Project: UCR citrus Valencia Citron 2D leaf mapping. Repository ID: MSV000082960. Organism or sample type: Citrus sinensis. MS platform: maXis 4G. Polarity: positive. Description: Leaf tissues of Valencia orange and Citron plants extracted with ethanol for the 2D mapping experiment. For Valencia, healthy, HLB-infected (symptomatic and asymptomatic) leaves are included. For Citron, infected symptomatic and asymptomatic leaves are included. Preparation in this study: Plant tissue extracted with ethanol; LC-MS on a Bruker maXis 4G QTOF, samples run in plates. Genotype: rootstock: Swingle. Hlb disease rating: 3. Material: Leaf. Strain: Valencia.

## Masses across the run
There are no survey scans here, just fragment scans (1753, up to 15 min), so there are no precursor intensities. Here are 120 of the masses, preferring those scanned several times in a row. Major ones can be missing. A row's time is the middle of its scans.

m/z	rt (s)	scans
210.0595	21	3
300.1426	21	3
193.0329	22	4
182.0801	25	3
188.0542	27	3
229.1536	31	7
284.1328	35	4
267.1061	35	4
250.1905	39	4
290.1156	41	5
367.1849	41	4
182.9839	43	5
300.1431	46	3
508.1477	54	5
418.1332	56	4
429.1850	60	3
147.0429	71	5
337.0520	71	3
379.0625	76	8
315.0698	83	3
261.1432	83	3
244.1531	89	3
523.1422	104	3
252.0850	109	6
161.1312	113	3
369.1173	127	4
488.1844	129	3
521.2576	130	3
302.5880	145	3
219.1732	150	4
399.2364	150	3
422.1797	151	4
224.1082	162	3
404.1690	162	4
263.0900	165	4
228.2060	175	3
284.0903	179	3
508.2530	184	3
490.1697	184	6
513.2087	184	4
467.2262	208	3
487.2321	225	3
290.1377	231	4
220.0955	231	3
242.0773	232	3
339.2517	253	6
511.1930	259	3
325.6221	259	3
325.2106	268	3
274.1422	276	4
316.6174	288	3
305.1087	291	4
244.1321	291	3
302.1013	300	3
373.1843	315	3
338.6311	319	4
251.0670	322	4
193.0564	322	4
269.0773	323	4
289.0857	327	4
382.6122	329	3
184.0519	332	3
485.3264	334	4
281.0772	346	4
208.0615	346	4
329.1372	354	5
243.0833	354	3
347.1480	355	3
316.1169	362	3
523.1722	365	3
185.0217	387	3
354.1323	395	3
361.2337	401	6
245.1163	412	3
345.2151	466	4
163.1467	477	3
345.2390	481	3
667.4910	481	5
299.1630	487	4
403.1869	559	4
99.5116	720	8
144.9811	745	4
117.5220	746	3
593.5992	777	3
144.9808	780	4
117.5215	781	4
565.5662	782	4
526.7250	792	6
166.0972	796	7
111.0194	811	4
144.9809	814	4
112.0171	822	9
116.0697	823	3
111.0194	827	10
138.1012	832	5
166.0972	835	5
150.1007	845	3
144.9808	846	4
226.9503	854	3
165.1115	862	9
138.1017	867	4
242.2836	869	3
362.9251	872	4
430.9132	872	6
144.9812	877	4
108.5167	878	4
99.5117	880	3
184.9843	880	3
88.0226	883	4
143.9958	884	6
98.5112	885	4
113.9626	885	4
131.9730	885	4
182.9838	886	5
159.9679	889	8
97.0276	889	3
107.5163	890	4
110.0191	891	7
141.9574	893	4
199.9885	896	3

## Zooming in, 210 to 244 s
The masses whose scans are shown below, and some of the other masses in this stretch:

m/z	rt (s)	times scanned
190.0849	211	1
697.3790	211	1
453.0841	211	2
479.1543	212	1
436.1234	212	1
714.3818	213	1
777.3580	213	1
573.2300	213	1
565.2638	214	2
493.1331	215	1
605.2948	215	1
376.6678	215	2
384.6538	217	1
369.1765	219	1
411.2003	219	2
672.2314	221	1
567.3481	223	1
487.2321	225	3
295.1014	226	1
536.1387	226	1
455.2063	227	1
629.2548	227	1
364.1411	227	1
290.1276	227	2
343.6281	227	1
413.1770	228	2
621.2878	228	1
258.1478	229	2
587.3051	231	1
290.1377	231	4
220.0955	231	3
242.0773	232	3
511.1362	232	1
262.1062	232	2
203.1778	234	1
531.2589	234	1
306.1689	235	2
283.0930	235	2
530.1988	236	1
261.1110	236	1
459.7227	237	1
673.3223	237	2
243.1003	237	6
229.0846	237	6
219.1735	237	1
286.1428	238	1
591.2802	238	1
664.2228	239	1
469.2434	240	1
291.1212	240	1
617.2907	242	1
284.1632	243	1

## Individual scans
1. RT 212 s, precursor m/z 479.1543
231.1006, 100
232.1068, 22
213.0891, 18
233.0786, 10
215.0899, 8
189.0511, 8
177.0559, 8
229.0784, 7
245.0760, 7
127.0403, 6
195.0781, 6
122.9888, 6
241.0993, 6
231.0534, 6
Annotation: C23H27O11+; most likely C23H26O11 as [M+H]+. No structure assigned. A better scan would help confirm this.
Peaks:
- 241.0993 C19H13+
- 233.0786 C13H13O4+
- 231.1006 C14H15O3+
- 215.0899 C10H15O5+
- 213.0891 C14H13O2+
- 195.0781 C14H11O+

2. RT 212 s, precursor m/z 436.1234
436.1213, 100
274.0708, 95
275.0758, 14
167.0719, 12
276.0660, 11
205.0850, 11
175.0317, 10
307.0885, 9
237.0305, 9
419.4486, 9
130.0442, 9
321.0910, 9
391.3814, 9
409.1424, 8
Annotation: Ion formula C20H22NO10+; adduct and structure open. Class: Organooxygen compounds. A better scan would help confirm this.
Peaks:
- 436.1213 C20H22NO10+ (precursor)
- 276.0660 C17H10NO3+
- 274.0708 C14H12NO5+
- 205.0850 C12H13O3+

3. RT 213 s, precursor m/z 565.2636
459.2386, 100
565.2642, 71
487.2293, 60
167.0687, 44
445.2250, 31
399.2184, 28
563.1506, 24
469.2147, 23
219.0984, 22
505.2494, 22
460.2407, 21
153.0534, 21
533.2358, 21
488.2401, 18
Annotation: Tentative composition C29H41O11+.
Peaks:
- 565.2642 C29H41O11+ (precursor)
- 533.2358 C28H37O10+
- 487.2293 C27H35O8+
- 469.2147 C27H33O7+
- 459.2386 C26H35O7+
- 399.2184 C17H35O10+
- 219.0984 C13H15O3+
- 167.0687 C9H11O3+
- 153.0534 C8H9O3+

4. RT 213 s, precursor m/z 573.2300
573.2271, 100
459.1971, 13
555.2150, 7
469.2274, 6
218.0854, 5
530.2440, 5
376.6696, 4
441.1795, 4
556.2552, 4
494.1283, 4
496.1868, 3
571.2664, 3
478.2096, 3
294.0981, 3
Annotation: [M+H]+ of C32H30F2N4O4, probably Cc1c(-c2c(F)cc(C(N)=O)c3[nH]c4c(c23)CCC(C(C)(C)O)C4)cccc1-n1c(=O)c2cccc(F)c2n(C)c1=O.
Ranked candidates for C32H30F2N4O4 [M+H]+:
- Cc1c(-c2c(F)cc(C(N)=O)c3[nH]c4c(c23)CCC(C(C)(C)O)C4)cccc1-n1c(=O)c2cccc(F)c2n(C)c1=O: 0.83
- not listed: 0.17
Peaks:
- 573.2271 C32H31F2N4O4+ (precursor)
- 555.2150 C32H29F2N4O3+
- 496.1868 C31H27FNO4+

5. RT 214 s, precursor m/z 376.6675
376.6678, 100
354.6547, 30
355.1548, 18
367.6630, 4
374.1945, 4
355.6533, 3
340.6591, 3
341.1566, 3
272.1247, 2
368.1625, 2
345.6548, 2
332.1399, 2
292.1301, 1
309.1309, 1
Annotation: Reads as inorganic or metal-containing ion. A better scan would help confirm this.

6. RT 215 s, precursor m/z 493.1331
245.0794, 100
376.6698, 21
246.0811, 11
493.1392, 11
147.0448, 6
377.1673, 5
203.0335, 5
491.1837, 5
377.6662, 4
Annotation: Tentative composition C23H25O12+. A better scan would help confirm this.
Peaks:
- 245.0794 C14H13O4+
- 203.0335 C11H7O4+

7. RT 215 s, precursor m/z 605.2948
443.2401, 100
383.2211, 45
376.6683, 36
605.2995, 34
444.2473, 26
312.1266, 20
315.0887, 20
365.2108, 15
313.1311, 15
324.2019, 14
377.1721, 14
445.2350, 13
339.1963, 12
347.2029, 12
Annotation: Tentative composition C30H46NaO11+. A better scan would help confirm this.
Peaks:
- 383.2211 C24H31O4+
- 377.1721 C15H30NaO9+
- 339.1963 C15H31O8+
- 315.0887 C10H19O11+

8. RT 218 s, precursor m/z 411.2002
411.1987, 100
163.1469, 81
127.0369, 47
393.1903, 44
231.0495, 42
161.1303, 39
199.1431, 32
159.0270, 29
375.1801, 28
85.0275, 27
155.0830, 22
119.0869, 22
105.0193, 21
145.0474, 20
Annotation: Low-mass fragments fit 163.1469 C12H19+. No confident formula. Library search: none.

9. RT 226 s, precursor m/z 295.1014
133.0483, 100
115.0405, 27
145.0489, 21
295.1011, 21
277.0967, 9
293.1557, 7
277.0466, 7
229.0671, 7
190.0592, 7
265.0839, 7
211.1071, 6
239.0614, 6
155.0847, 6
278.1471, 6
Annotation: C11H19O9+; most likely C11H18O9 as [M+H]+. No structure assigned.
Peaks:
- 295.1011 C11H19O9+ (precursor)
- 229.0671 C10H13O6+
- 145.0489 C6H9O4+
- 133.0483 C5H9O4+

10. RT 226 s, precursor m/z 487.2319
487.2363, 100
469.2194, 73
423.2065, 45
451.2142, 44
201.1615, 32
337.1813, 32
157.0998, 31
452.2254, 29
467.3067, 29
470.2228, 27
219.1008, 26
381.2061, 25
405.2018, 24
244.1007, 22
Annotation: Losses from the precursor: H2O to 469.2194. No confident formula. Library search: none.

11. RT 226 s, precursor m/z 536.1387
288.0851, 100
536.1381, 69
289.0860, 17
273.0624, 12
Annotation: C24H26NO13+; most likely C24H25NO13 as [M+H]+. No structure assigned. A better scan would help confirm this.
Peaks:
- 536.1381 C24H26NO13+ (precursor)
- 288.0851 C15H14NO5+

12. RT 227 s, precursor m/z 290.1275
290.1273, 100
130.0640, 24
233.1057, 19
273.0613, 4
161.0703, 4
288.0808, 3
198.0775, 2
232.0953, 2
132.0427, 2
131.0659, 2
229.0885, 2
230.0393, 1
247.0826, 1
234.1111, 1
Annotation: C18H16N3O+; most likely C18H15N3O as [M+H]+. No structure assigned.
Peaks:
- 290.1273 C18H16N3O+ (precursor)
- 247.0826 C16H11N2O+
- 233.1057 C16H13N2+
- 161.0703 C9H9N2O+
- 132.0427 C8H6NO+
- 130.0640 C9H8N+

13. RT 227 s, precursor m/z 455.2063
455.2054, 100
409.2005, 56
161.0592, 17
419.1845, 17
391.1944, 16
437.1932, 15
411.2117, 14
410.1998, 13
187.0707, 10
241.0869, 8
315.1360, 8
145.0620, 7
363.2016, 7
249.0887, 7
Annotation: Tentative composition C26H31O7+.
Peaks:
- 455.2054 C26H31O7+ (precursor)
- 437.1932 C26H29O6+
- 419.1845 C26H27O5+
- 411.2117 C25H31O5+
- 409.2005 C25H29O5+
- 249.0887 C17H13O2+
- 161.0592 C10H9O2+

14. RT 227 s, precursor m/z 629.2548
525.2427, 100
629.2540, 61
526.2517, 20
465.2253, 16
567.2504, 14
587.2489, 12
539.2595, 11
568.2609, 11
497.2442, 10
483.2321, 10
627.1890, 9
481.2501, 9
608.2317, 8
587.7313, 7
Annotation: Tentative composition C31H42NaO12+. A better scan would help confirm this.
Peaks:
- 629.2540 C31H42NaO12+ (precursor)
- 587.2489 C31H39O11+
- 567.2504 C30H40NaO9+
- 497.2442 C27H38NaO7+
- 481.2501 C27H38NaO6+

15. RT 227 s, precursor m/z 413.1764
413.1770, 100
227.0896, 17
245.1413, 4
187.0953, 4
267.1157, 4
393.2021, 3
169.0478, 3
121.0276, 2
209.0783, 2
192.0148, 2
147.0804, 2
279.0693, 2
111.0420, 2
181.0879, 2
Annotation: C18H30NaO9+; most likely C18H30O9 as [M+Na]+. No structure assigned. A better scan would help confirm this.
Peaks:
- 413.1770 C18H30NaO9+ (precursor)
- 279.0693 C10H15O9+
- 227.0896 C11H15O5+
- 187.0953 C9H15O4+
- 169.0478 C8H9O4+
- 147.0804 C10H11O+
- 121.0276 C7H5O2+

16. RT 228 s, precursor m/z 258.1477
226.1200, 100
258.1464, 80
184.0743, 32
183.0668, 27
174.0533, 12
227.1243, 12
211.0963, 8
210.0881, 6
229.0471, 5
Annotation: Losses from the precursor: CH4O to 226.1200. Tentative formulas, best first: C16H20NO2+, score 0.86. If right, neutral C16H19NO2, [M+H]+. Under C16H20NO2+: assigned product ions: 226.1200 C15H16NO+, 210.0881 C14H12NO+, 174.0533 C10H8NO2+. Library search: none.

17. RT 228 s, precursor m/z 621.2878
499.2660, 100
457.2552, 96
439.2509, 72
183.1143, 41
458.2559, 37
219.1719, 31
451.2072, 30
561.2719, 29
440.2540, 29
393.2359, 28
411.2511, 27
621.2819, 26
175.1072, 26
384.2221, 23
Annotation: No confident formula. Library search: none.

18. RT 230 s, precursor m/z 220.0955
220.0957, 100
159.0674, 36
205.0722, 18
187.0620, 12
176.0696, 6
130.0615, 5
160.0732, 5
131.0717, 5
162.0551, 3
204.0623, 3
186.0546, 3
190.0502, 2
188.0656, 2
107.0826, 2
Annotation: Ion formula C12H14NO3+; adduct and structure open.
Peaks:
- 220.0957 C12H14NO3+ (precursor)
- 204.0623 C11H10NO3+
- 190.0502 C10H8NO3+
- 186.0546 C11H8NO2+
- 176.0696 C10H10NO2+
- 162.0551 C9H8NO2+

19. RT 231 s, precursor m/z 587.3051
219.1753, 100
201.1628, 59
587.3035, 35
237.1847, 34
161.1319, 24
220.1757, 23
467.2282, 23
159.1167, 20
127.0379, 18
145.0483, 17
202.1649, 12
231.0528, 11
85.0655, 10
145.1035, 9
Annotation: Tentative composition C29H47O12+.
Peaks:
- 587.3035 C29H47O12+ (precursor)
- 467.2282 C24H35O9+
- 237.1847 C15H25O2+
- 201.1628 C15H21+
- 161.1319 C12H17+
- 159.1167 C12H15+
- 145.0483 C6H9O4+
- 127.0379 C6H7O3+
- 85.0655 C5H9O+

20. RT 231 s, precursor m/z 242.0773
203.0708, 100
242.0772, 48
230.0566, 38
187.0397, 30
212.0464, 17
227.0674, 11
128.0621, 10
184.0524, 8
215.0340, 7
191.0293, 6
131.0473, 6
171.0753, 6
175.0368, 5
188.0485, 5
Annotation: Tentative composition C12H13NNaO3+. A better scan would help confirm this.

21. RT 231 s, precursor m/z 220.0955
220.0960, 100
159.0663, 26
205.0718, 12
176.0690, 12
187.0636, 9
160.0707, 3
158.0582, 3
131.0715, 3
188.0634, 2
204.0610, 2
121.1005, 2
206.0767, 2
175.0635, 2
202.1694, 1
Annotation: Ion formula C12H14NO3+; adduct and structure open. A better scan would help confirm this.
Peaks:
- 220.0960 C12H14NO3+ (precursor)
- 176.0690 C10H10NO2+
- 158.0582 C10H8NO+
- 121.1005 C9H13+

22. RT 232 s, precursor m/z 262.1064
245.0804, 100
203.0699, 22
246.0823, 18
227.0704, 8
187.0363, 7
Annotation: Ion formula C14H16NO4+; adduct and structure open.
Peaks:
- 245.0804 C14H13O4+
- 227.0704 C14H11O3+
- 203.0699 C12H11O3+
- 187.0363 C11H7O3+

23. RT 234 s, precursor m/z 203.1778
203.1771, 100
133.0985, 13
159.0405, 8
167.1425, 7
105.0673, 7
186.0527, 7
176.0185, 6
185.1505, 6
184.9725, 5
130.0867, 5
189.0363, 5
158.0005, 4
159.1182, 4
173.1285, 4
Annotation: Tentative composition C15H23+. A better scan would help confirm this.

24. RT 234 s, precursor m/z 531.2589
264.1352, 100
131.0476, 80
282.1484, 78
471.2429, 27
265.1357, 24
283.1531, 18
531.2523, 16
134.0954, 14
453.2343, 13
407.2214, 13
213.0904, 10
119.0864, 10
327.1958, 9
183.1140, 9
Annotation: Tentative composition C29H39O9+. A better scan would help confirm this.
Peaks:
- 531.2523 C29H39O9+ (precursor)
- 327.1958 C21H27O3+
- 213.0904 C14H13O2+
- 183.1140 C14H15+
- 131.0476 C9H7O+

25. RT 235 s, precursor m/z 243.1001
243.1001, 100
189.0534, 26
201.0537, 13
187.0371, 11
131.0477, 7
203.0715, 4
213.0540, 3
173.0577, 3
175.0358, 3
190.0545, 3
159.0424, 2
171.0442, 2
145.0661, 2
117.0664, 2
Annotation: Ion formula C15H15O3+; adduct and structure open. Class: Coumarins and derivatives.
Peaks:
- 243.1001 C15H15O3+ (precursor)
- 213.0540 C13H9O3+
- 201.0537 C12H9O3+
- 189.0534 C11H9O3+
- 187.0371 C11H7O3+
- 173.0577 C11H9O2+
- 171.0442 C11H7O2+
- 159.0424 C10H7O2+
- 131.0477 C9H7O+

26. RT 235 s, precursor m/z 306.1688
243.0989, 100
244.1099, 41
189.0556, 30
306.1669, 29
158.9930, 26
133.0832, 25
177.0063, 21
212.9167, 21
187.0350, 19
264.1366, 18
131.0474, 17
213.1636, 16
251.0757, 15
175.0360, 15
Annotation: Ion formula C17H24NO4+; adduct and structure open. A better scan would help confirm this.

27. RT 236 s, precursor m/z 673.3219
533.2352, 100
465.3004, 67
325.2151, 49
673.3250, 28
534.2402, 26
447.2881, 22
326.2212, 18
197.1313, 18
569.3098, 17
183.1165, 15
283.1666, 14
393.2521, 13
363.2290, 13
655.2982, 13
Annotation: No confident formula. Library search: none.

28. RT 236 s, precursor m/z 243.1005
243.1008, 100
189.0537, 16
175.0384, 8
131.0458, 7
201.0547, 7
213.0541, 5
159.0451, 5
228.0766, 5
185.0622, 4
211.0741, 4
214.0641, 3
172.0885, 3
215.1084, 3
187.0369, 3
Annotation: Ion formula C15H15O3+; adduct and structure open. Class: Coumarins and derivatives.
Peaks:
- 243.1008 C15H15O3+ (precursor)
- 213.0541 C13H9O3+
- 211.0741 C14H11O2+
- 201.0547 C12H9O3+
- 189.0537 C11H9O3+
- 187.0369 C11H7O3+
- 175.0384 C10H7O3+

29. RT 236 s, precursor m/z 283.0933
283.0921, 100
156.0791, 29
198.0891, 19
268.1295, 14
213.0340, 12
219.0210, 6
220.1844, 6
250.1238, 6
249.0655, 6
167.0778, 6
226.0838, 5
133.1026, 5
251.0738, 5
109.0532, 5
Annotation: Ion formula C15H16NaO4+; adduct and structure open. Another ion of the same compound would help confirm this.

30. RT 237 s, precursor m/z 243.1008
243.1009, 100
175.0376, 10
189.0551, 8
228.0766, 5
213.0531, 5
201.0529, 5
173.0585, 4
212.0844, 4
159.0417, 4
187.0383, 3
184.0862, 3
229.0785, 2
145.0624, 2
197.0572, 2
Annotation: Ion formula C15H15O3+; adduct and structure open.
Peaks:
- 243.1009 C15H15O3+ (precursor)
- 213.0531 C13H9O3+
- 201.0529 C12H9O3+
- 197.0572 C13H9O2+
- 187.0383 C11H7O3+
- 175.0376 C10H7O3+
- 173.0585 C11H9O2+
- 159.0417 C10H7O2+
- 145.0624 C10H9O+

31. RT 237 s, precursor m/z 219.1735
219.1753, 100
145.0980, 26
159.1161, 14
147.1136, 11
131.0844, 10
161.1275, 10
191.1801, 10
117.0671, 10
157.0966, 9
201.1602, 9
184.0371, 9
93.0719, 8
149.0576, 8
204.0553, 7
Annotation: Losses from the precursor: H2O to 201.1602. Low-mass fragments fit 159.1161 C12H15+. No confident formula. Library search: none.

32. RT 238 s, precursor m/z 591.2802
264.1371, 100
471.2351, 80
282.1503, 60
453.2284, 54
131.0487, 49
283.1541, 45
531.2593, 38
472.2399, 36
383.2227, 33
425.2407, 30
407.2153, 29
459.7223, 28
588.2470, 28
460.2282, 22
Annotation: Tentative composition C31H43O11+.
Ranked candidates for C31H42O11 [M+H]+:
- COC(=O)CC(OC(C)=O)C1(C)C(C(C)(C)O)CC(OC(C)=O)C2(C)C1CCC1(C)C(c3ccoc3)OC(=O)C3OC312: 0.20
- COC(=O)CC1C(C)(CC(OC)OC)CC2(OC(C)=O)C(=O)C3C(CCC4(C)C(c5ccoc5)OC(=O)CC34O)C12C: 0.03
- not listed: 0.77
Peaks:
- 531.2593 C29H39O9+
- 471.2351 C27H35O7+
- 453.2284 C20H37O11+
- 425.2407 C30H33O2+
- 407.2153 C26H31O4+
- 383.2227 C17H35O9+
- 283.1541 C15H23O5+
- 131.0487 C9H7O+

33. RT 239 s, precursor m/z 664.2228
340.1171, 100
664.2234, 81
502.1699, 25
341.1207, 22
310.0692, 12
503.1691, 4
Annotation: Losses from the precursor: C6H10O5 to 502.1699, C12H20O10 to 340.1171. Tentative formulas, best first: C31H38NO15+, score 0.44. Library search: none.

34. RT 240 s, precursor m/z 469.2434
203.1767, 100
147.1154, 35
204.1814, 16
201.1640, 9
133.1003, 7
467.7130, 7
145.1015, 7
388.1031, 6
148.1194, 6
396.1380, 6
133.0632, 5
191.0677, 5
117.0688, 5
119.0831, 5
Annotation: Tentative composition C24H37O9+.
Peaks:
- 203.1767 C15H23+
- 201.1640 C15H21+
- 191.0677 C11H11O3+
- 147.1154 C11H15+
- 145.1015 C11H13+
- 133.1003 C10H13+
- 133.0632 C9H9O+
- 117.0688 C9H9+

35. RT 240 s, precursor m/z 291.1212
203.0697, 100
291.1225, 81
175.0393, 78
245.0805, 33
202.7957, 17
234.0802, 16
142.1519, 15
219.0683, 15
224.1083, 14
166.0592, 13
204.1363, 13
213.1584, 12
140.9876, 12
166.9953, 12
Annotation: C16H19O5+; most likely C16H18O5 as [M+H]+. No structure assigned.
Ranked candidates for C16H18O5 [M+H]+:
- CCOC1c2c(ccc3ccc(=O)oc23)OC(C)(C)C1O: 0.29
- not listed: 0.71
Peaks:
- 291.1225 C16H19O5+ (precursor)
- 245.0805 C14H13O4+
- 203.0697 C12H11O3+
- 175.0393 C10H7O3+

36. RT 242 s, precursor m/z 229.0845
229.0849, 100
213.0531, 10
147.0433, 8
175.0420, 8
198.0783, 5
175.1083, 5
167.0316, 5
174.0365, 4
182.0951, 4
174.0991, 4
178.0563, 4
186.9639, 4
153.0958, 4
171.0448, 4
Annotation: Tentative composition C14H13O3+.

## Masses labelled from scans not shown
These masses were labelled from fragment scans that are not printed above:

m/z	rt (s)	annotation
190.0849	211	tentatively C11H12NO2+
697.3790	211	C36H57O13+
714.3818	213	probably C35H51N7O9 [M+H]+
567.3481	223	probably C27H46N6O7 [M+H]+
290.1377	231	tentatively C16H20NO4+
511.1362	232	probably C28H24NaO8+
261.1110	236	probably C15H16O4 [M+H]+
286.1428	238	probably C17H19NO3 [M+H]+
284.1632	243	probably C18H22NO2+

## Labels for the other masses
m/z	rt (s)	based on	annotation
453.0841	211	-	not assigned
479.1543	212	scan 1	probably C23H26O11 [M+H]+
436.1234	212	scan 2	probably C20H22NO10+
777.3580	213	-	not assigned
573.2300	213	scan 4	likely Cc1c(-c2c(F)cc(C(N)=O)c3[nH]c4c(c23)CCC(C(C)(C)O)C4)cccc1-n1c(=O)c2cccc(F)c2n(C)c1=O, C32H30F2N4O4 [M+H]+
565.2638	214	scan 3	tentatively C29H41O11+
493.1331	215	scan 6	tentatively C23H25O12+
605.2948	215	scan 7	tentatively C30H46NaO11+
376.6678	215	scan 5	probably an inorganic or metal-containing ion
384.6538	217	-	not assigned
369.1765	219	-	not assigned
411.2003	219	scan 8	not assigned
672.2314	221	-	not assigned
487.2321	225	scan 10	not assigned
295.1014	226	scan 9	probably C11H18O9 [M+H]+
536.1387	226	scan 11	probably C24H25NO13 [M+H]+
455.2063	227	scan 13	tentatively C26H31O7+
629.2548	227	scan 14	tentatively C31H42NaO12+
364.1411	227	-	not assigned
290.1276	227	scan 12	probably C18H15N3O [M+H]+
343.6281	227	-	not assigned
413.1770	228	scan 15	probably C18H30O9 [M+Na]+
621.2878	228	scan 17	not assigned
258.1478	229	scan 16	not assigned
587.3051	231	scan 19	tentatively C29H47O12+
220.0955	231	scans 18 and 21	C12H14NO3+
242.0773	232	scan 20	tentatively C12H13NNaO3+
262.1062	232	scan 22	C14H16NO4+
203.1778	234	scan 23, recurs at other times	tentatively C15H23+ (perhaps background, or a peak's tail)
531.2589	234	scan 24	tentatively C29H39O9+
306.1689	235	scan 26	probably C17H24NO4+
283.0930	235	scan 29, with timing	probably [M+Na]+ of the molecule that gives 261.1110 (C15H16O4)
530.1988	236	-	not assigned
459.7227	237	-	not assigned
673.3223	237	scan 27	not assigned
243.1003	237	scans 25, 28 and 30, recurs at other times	C15H15O3+ (perhaps background, or a peak's tail)
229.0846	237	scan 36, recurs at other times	tentatively C14H13O3+ (perhaps background, or a peak's tail)
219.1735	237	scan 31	not assigned
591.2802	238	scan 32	tentatively C31H43O11+
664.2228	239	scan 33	not assigned
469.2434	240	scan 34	tentatively C24H37O9+
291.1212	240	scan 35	probably C16H18O5 [M+H]+
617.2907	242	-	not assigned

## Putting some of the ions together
- At 236 s, 2 masses probably come from one molecule, C15H16O4: 261.1110 [M+H]+ and 283.0930 [M+Na]+.